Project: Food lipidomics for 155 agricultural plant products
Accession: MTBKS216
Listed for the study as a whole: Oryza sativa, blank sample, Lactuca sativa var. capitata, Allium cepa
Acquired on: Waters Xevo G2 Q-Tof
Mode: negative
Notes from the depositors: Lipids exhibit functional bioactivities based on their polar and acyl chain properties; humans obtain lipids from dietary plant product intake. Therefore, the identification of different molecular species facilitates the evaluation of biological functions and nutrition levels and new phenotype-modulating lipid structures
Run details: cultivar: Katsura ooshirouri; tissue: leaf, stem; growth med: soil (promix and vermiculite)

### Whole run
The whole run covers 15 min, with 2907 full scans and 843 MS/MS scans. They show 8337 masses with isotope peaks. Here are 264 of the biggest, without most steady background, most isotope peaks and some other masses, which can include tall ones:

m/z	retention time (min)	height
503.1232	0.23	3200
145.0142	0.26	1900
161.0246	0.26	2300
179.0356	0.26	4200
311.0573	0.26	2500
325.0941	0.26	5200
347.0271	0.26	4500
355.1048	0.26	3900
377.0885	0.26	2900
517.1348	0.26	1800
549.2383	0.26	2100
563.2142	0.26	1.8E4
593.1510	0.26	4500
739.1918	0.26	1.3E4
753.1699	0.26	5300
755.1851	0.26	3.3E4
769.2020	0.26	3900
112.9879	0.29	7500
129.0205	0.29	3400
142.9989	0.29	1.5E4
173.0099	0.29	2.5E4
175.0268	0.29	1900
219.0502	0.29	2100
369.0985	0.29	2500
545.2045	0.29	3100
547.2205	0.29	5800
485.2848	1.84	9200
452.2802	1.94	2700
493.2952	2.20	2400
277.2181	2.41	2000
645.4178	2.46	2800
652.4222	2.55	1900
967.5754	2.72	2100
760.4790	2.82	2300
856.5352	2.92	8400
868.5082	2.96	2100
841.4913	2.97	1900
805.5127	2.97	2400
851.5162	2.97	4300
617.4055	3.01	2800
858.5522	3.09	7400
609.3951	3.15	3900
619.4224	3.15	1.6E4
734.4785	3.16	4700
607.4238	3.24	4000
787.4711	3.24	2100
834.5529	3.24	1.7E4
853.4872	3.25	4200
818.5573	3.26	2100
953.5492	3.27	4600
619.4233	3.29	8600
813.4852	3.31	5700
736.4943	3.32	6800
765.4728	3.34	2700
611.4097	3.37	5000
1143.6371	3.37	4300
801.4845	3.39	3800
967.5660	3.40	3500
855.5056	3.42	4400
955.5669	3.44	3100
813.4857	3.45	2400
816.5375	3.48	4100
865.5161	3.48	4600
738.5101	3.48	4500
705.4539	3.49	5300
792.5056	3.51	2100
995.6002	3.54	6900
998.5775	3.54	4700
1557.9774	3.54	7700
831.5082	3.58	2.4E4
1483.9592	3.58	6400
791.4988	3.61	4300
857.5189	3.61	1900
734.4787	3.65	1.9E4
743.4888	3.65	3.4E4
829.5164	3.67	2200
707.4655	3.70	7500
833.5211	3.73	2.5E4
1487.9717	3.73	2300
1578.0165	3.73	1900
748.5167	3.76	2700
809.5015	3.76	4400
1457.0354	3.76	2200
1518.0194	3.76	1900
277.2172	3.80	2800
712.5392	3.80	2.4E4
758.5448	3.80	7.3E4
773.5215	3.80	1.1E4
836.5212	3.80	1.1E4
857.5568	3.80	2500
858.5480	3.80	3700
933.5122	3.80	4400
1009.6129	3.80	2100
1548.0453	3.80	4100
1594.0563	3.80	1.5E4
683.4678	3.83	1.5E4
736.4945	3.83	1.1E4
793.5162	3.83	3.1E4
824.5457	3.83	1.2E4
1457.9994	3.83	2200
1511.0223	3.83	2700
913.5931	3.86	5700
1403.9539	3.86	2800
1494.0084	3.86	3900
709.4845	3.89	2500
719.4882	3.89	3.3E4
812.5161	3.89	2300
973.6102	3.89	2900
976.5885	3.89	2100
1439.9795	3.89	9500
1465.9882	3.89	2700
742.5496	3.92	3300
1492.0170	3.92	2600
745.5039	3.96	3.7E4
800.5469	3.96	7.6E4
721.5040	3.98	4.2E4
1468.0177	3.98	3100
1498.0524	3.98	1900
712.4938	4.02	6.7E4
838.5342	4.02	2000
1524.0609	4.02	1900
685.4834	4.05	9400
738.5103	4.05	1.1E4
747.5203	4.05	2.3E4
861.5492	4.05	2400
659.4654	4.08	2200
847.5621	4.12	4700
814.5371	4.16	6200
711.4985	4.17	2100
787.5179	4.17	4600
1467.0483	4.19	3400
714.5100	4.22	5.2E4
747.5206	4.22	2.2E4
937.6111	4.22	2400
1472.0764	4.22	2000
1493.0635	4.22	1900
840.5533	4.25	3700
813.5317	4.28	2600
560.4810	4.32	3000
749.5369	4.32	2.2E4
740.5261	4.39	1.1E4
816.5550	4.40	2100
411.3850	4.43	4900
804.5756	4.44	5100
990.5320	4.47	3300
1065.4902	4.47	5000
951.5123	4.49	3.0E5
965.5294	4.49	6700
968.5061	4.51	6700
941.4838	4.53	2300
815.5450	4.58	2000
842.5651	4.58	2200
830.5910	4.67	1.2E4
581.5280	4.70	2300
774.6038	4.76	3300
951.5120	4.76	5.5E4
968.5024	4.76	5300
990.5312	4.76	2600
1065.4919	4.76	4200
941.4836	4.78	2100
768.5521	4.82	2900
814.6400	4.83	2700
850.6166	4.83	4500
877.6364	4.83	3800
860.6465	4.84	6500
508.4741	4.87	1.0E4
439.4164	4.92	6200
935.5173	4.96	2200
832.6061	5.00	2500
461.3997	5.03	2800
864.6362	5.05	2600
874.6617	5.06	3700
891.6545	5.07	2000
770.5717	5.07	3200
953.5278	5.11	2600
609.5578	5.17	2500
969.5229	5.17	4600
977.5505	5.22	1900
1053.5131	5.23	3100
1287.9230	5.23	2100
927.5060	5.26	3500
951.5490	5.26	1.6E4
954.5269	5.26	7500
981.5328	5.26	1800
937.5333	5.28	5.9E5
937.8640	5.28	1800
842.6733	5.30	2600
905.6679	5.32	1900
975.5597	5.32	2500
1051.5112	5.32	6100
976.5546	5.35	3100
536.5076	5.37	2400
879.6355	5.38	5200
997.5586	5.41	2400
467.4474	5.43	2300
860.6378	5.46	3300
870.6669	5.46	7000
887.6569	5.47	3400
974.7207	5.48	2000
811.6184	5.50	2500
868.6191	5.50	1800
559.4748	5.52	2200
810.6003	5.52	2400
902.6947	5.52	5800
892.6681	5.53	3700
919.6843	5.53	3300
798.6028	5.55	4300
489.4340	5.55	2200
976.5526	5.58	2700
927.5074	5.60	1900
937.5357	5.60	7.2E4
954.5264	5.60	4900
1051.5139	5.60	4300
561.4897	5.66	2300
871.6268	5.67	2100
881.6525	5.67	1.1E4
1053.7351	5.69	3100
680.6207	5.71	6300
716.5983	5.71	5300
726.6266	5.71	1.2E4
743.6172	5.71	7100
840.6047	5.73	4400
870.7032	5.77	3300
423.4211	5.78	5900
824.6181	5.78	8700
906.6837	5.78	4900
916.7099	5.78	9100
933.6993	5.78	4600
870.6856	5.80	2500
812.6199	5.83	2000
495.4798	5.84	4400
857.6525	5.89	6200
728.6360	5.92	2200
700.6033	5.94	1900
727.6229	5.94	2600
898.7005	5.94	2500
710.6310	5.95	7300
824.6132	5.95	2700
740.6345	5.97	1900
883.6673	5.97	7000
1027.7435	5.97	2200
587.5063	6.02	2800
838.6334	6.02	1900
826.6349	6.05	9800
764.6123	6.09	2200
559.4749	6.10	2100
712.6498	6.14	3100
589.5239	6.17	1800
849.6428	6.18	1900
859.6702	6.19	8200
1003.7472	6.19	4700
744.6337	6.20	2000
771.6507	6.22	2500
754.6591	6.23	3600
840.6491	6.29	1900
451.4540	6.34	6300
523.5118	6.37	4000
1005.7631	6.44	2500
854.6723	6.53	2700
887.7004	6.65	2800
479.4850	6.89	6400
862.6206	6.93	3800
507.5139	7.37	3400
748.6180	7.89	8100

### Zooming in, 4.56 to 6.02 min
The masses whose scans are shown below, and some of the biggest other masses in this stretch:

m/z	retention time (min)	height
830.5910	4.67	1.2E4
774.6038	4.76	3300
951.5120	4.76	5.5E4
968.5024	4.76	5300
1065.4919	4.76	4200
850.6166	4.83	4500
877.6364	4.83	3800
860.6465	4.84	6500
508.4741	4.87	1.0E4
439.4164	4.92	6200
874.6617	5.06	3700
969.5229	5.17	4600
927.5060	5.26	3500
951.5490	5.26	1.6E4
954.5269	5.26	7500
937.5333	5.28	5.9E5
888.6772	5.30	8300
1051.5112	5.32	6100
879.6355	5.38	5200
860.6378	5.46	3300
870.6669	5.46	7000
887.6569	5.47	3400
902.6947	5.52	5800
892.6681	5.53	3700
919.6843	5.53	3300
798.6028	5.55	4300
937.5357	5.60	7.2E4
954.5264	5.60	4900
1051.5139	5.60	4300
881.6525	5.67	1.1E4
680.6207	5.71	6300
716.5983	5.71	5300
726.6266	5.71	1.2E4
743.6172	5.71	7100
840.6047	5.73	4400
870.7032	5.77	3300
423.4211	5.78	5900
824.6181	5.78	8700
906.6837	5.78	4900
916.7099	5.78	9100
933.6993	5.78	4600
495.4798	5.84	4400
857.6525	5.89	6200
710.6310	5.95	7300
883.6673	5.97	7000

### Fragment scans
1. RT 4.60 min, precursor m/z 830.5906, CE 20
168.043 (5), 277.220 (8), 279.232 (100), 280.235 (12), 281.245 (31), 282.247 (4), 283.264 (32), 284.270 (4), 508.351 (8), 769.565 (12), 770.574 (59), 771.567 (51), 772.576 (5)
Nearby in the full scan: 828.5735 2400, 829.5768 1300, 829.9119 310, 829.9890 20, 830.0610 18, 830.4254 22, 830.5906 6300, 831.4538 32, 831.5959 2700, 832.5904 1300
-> Lipid: PC 18:0_18:2 (C44H84NO8P, [M+HCOO]-). Chain lengths come from the fragments; sn-positions and double-bond positions are open.
Assigned peaks:
- 168.043 C4H11NO4P-
- 279.232 C18H31O2-
- 283.264 C18H35O2-
- 769.565 C43H80NO8P-•

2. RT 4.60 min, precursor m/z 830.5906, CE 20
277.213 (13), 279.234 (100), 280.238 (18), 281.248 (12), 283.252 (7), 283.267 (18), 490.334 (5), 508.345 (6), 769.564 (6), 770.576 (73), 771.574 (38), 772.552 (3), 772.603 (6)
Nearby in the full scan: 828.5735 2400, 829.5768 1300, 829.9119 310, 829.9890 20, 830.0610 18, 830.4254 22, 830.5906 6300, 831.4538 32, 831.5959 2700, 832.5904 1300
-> C45H85NO10P-; most likely C44H84NO8P as [M+HCOO]-. No structure assigned. Estimated probability 0.97. Class: Glycerophospholipids.
Assigned peaks:
- 279.234 C18H31O2-
- 281.248 C18H33O2-
- 771.574 C43H82NO8P-•

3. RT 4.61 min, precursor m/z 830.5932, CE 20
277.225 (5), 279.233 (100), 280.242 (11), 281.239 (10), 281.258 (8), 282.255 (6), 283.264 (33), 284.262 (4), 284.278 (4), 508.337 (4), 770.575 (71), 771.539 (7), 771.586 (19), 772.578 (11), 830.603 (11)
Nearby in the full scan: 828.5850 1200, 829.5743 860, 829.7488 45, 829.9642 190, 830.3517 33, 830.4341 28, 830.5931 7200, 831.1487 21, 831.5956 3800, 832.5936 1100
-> Lipid: PC 18:0_18:2 (C44H84NO8P, [M+HCOO]-). Chain lengths come from the fragments; sn-positions and double-bond positions are open.
Assigned peaks:
- 279.233 C18H31O2-
- 283.264 C18H35O2-

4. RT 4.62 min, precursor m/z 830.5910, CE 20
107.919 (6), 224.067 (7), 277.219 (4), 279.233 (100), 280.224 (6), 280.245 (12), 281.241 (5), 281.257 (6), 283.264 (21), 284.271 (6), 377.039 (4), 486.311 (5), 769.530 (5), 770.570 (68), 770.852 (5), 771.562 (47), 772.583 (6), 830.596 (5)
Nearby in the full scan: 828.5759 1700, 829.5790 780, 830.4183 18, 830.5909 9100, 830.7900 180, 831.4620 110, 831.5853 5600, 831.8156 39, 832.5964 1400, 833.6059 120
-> Level 3: PC 18:0_18:2 | C44H84NO8P | [M+HCOO]-. Chain lengths come from the fragments; sn-positions and double-bond positions are open.
Assigned peaks:
- 279.233 C18H31O2-
- 283.264 C18H35O2-
- 770.570 C43H81NO8P-
- 772.583 C43H83NO8P-
- 830.596 C45H85NO10P- precursor

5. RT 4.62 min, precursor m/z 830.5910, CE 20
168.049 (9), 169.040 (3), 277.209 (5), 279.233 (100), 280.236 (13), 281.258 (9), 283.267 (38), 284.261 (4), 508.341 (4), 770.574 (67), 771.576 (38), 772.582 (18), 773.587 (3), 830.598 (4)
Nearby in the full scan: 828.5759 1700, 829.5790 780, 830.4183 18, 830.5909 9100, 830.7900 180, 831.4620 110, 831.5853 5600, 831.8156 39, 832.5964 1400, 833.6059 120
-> C45H85NO10P-; most likely C44H84NO8P as [M+HCOO]-. No structure assigned. Estimated probability 0.98. Class: Glycerophospholipids.
Assigned peaks:
- 279.233 C18H31O2-
- 508.341 C25H51NO7P-
- 771.576 C43H82NO8P-•
- 830.598 C45H85NO10P- precursor

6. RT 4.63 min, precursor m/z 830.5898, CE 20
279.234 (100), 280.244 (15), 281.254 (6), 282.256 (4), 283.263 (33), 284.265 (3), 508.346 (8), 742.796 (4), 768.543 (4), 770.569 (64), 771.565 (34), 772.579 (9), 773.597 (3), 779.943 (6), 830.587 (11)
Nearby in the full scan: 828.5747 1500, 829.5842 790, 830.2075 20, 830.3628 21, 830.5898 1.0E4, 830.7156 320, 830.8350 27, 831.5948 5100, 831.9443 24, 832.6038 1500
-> Lipid: PC 18:0_18:2 (C44H84NO8P, [M+HCOO]-). Chain lengths come from the fragments; sn-positions and double-bond positions are open.
Assigned peaks:
- 279.234 C18H31O2-
- 283.263 C18H35O2-
- 770.569 C43H81NO8P-
- 830.587 C45H85NO10P- precursor

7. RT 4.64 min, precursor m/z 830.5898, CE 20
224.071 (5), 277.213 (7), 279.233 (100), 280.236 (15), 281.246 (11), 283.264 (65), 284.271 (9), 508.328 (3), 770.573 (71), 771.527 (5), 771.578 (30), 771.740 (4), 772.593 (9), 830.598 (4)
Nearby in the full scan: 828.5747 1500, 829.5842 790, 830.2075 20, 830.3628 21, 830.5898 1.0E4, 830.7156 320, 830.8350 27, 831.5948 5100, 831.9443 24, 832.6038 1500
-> PC 18:0_18:2, C44H84NO8P, [M+HCOO]-; phosphatidylcholine by its class-specific fragments.
Assigned peaks:
- 224.071 C14H10NO2-
- 279.233 C18H31O2-
- 283.264 C18H35O2-
- 770.573 C43H81NO8P-
- 830.598 C45H85NO10P- precursor

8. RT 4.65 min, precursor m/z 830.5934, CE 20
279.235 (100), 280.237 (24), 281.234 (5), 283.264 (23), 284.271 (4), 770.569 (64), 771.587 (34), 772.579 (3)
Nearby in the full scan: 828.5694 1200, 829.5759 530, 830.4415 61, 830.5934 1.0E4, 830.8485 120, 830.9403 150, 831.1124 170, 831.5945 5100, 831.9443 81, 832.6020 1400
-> Ion formula C45H85NO10P-; adduct and structure open. This scan alone may not settle the call.

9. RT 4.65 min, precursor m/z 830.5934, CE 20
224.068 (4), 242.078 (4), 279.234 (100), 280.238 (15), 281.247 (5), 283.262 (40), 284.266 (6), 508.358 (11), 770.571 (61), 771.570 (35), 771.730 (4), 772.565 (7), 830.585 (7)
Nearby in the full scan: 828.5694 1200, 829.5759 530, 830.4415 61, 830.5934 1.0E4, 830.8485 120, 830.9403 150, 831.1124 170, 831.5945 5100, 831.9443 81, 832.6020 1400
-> The fragments point to phosphatidylcholine: PC 18:0_18:2, C44H84NO8P, [M+HCOO]-. Chain lengths come from the fragments; sn-positions and double-bond positions are open.
Assigned peaks:
- 279.234 C18H31O2-
- 281.247 C18H33O2-
- 283.262 C18H35O2-
- 508.358 C29H51NO4P-
- 770.571 C43H81NO8P-
- 830.585 C45H85NO10P- precursor

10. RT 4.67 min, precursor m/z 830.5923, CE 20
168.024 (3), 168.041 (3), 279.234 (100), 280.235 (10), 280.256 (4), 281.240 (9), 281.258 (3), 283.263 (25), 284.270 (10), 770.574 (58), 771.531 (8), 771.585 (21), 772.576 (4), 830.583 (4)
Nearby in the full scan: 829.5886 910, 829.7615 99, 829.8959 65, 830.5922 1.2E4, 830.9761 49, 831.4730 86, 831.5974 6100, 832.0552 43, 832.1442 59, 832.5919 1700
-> Lipid: PC 18:0_18:2 (C44H84NO8P, [M+HCOO]-).
Assigned peaks:
- 279.234 C18H31O2-
- 283.263 C18H35O2-
- 830.583 C45H85NO10P- precursor

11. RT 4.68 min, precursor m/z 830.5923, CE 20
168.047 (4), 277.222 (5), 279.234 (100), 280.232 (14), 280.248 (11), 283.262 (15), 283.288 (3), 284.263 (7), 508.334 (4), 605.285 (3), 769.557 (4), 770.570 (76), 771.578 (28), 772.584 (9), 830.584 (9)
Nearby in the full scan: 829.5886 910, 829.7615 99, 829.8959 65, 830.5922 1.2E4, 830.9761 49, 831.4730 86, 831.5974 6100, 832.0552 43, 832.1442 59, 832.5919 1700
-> Fragments are those of a phosphatidylcholine. Mass fits PC 18:0_18:2, C44H84NO8P, as [M+HCOO]-.
Assigned peaks:
- 279.234 C18H31O2-
- 770.570 C43H81NO8P-
- 771.578 C43H82NO8P-•
- 772.584 C43H83NO8P-
- 830.584 C45H85NO10P- precursor

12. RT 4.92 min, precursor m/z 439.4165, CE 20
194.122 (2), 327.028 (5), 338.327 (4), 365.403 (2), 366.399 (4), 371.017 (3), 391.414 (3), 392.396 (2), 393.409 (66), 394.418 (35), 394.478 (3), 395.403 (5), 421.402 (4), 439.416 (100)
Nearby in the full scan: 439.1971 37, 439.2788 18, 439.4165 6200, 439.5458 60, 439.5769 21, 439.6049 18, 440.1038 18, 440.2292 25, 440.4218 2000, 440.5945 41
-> Ion formula C28H55O3-; adduct and structure open. This scan alone may not settle the call. Estimated probability 0.91.
Assigned peaks:
- 393.409 C27H53O-
- 439.416 C28H55O3- precursor

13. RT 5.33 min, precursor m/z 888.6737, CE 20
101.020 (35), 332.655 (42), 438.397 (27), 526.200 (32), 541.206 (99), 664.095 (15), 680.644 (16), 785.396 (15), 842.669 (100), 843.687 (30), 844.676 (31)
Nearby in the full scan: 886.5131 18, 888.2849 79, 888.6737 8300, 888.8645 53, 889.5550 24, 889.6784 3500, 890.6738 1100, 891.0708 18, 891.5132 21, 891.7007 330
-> Best ion formula, uncertain: C49H95NO10P-. Much of the strong signal is not assigned to this ion.

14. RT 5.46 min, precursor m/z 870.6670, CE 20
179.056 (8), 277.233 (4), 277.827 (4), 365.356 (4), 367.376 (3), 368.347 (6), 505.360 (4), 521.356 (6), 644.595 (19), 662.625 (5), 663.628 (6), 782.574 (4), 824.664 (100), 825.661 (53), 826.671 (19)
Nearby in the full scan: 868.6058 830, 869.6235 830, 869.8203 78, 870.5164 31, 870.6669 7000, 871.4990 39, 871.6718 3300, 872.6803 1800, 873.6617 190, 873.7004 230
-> C49H92NO11-; most likely C48H91NO9 as [M+HCOO]-. No structure assigned. Estimated probability 0.97. Class: Sphingolipids.
Assigned peaks:
- 179.056 C6H11O6-
- 662.625 C46H80NO-
- 663.628 C43H83O4-
- 782.574 C44H80NO10-
- 824.664 C48H90NO9-

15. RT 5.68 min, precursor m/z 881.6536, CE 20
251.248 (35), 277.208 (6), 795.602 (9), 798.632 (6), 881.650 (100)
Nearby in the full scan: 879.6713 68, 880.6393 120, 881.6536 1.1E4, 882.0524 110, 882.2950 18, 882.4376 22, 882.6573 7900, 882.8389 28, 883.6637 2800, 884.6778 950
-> Best ion formula, uncertain: C54H89O9-. This scan alone may not settle the call.

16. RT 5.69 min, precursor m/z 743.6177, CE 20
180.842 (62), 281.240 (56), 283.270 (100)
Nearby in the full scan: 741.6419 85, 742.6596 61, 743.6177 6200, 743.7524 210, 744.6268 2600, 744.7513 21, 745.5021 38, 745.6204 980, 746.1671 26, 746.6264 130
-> Best ion formula, uncertain: C47H83O6-. This scan alone may not settle the call. Much of the strong signal is not assigned to this ion.

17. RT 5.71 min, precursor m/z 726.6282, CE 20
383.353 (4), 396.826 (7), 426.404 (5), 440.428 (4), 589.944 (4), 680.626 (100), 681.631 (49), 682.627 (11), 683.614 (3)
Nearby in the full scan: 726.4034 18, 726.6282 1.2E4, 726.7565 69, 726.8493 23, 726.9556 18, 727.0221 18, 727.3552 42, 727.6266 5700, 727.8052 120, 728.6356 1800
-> Ion formula C43H84NO7-; adduct and structure open. This scan alone may not settle the call.

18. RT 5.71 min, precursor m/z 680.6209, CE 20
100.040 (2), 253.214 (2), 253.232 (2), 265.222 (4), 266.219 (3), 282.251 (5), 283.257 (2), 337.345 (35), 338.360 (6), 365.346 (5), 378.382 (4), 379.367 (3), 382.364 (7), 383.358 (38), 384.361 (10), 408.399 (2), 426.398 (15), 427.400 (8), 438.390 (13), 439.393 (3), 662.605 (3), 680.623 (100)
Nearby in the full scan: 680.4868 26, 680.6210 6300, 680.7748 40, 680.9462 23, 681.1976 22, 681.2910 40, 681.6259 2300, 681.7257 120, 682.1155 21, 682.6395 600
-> Appears at about the same time as scan 17, and the two masses fit one molecule, C42H83NO5, as [M+HCOO]- there and [M-H]- here. So this ion is probably C42H82NO5-.

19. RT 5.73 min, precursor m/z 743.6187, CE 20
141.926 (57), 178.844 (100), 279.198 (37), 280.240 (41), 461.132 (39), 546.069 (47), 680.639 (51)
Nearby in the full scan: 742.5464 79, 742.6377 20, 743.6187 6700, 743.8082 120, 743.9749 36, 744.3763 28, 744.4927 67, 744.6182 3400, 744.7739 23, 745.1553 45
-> Comes out with scan 17, and the two masses fit one molecule, C42H83NO5, as [M+HCOO]- there and [M+NO3]- here. From this scan alone: Best ion formula, uncertain: C47H83O6-. This scan alone may not settle the call. Much of the strong signal is not assigned to this ion.

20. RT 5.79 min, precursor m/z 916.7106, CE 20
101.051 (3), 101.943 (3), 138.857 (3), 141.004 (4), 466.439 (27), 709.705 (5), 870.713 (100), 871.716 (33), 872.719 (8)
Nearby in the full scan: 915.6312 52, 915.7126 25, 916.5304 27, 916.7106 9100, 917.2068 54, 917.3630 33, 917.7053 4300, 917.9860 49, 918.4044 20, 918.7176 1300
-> Ion formula C51H98NO12-; adduct and structure open.

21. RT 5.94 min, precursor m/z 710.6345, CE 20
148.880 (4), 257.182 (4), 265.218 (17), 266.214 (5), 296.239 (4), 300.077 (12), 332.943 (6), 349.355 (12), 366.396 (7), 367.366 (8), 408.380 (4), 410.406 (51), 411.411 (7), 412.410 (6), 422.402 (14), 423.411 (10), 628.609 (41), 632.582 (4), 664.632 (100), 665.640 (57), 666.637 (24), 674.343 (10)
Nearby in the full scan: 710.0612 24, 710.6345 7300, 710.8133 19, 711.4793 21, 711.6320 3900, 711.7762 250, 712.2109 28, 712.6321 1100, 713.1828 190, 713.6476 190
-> Ion formula C43H84NO6-; adduct and structure open. This scan alone may not settle the call.

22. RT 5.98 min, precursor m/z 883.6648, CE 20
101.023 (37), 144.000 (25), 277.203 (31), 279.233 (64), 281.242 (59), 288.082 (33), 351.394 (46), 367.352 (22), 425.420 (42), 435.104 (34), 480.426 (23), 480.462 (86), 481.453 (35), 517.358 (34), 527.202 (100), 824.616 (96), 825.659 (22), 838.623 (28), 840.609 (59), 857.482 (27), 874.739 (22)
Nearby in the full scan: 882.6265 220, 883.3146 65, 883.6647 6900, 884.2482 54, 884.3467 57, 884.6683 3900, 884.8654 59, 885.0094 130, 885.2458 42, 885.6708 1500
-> Best ion formula, uncertain: C54H91O9-. This scan alone may not settle the call.

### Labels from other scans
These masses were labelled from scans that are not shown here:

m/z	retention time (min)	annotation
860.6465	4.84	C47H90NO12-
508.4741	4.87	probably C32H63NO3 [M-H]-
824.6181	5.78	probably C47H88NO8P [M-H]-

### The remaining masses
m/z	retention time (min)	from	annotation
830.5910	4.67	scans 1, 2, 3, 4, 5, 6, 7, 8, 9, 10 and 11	PC 18:0_18:2, C44H84NO8P [M+HCOO]-
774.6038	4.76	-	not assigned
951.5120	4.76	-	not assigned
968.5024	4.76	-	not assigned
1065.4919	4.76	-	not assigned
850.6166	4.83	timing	probably [M+Cl]- of the molecule that gives 860.6465 (C46H89NO10)
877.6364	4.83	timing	probably [M+NO3]- of the molecule that gives 860.6465 (C46H89NO10)
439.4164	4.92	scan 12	probably C28H55O3-
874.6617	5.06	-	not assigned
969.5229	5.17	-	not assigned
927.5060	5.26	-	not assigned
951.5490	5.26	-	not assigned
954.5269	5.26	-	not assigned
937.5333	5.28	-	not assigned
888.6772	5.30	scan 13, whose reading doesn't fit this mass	not assigned
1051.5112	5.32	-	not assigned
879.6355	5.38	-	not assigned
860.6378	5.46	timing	probably [M+Cl]- of the molecule that gives 870.6669 (C48H91NO9)
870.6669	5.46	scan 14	probably C48H91NO9 [M+HCOO]-
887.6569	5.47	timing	probably [M+NO3]- of the molecule that gives 870.6669 (C48H91NO9)
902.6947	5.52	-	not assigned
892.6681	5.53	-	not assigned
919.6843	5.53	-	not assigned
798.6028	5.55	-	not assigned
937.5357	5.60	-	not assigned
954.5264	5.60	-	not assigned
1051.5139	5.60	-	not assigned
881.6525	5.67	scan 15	tentatively C54H89O9-
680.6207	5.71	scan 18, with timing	probably [M-H]- of the molecule that gives 726.6266 (C42H83NO5)
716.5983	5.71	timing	probably [M+Cl]- of the molecule that gives 726.6266 (C42H83NO5)
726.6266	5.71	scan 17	probably C43H84NO7-, which with 680.6207 and 716.5983 fits [M+HCOO]- of C42H83NO5
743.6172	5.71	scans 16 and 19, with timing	tentatively C47H83O6- (the spectrum may be mixed), though it may just be [M+NO3]- of the molecule that gives 726.6266 (C42H83NO5)
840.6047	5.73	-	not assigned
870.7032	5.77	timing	probably [M-H]- of the molecule that gives 916.7099 (C50H97NO10)
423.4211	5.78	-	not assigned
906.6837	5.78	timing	probably [M+Cl]- of the molecule that gives 916.7099 (C50H97NO10)
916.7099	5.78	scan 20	probably C51H98NO12-, which with 870.7032, 906.6837 and 933.6993 fits [M+HCOO]- of C50H97NO10
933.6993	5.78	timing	probably [M+NO3]- of the molecule that gives 916.7099 (C50H97NO10)
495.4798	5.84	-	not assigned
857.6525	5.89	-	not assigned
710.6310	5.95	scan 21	probably C43H84NO6-
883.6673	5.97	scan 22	tentatively C54H91O9-

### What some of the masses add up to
- At 4.84 min, 3 masses probably come from one molecule, C46H89NO10: 860.6465 [M+HCOO]-, 850.6166 [M+Cl]- and 877.6364 [M+NO3]-.
- At 5.46 min, 3 masses probably come from one molecule, C48H91NO9: 870.6669 [M+HCOO]-, 860.6378 [M+Cl]- and 887.6569 [M+NO3]-.
- At 5.71 min, 3 masses probably come from one molecule, C42H83NO5: 726.6266 [M+HCOO]-, 680.6207 [M-H]- and 716.5983 [M+Cl]-.
- At 5.78 min, 4 masses probably come from one molecule, C50H97NO10: 916.7099 [M+HCOO]-, 870.7032 [M-H]-, 906.6837 [M+Cl]- and 933.6993 [M+NO3]-.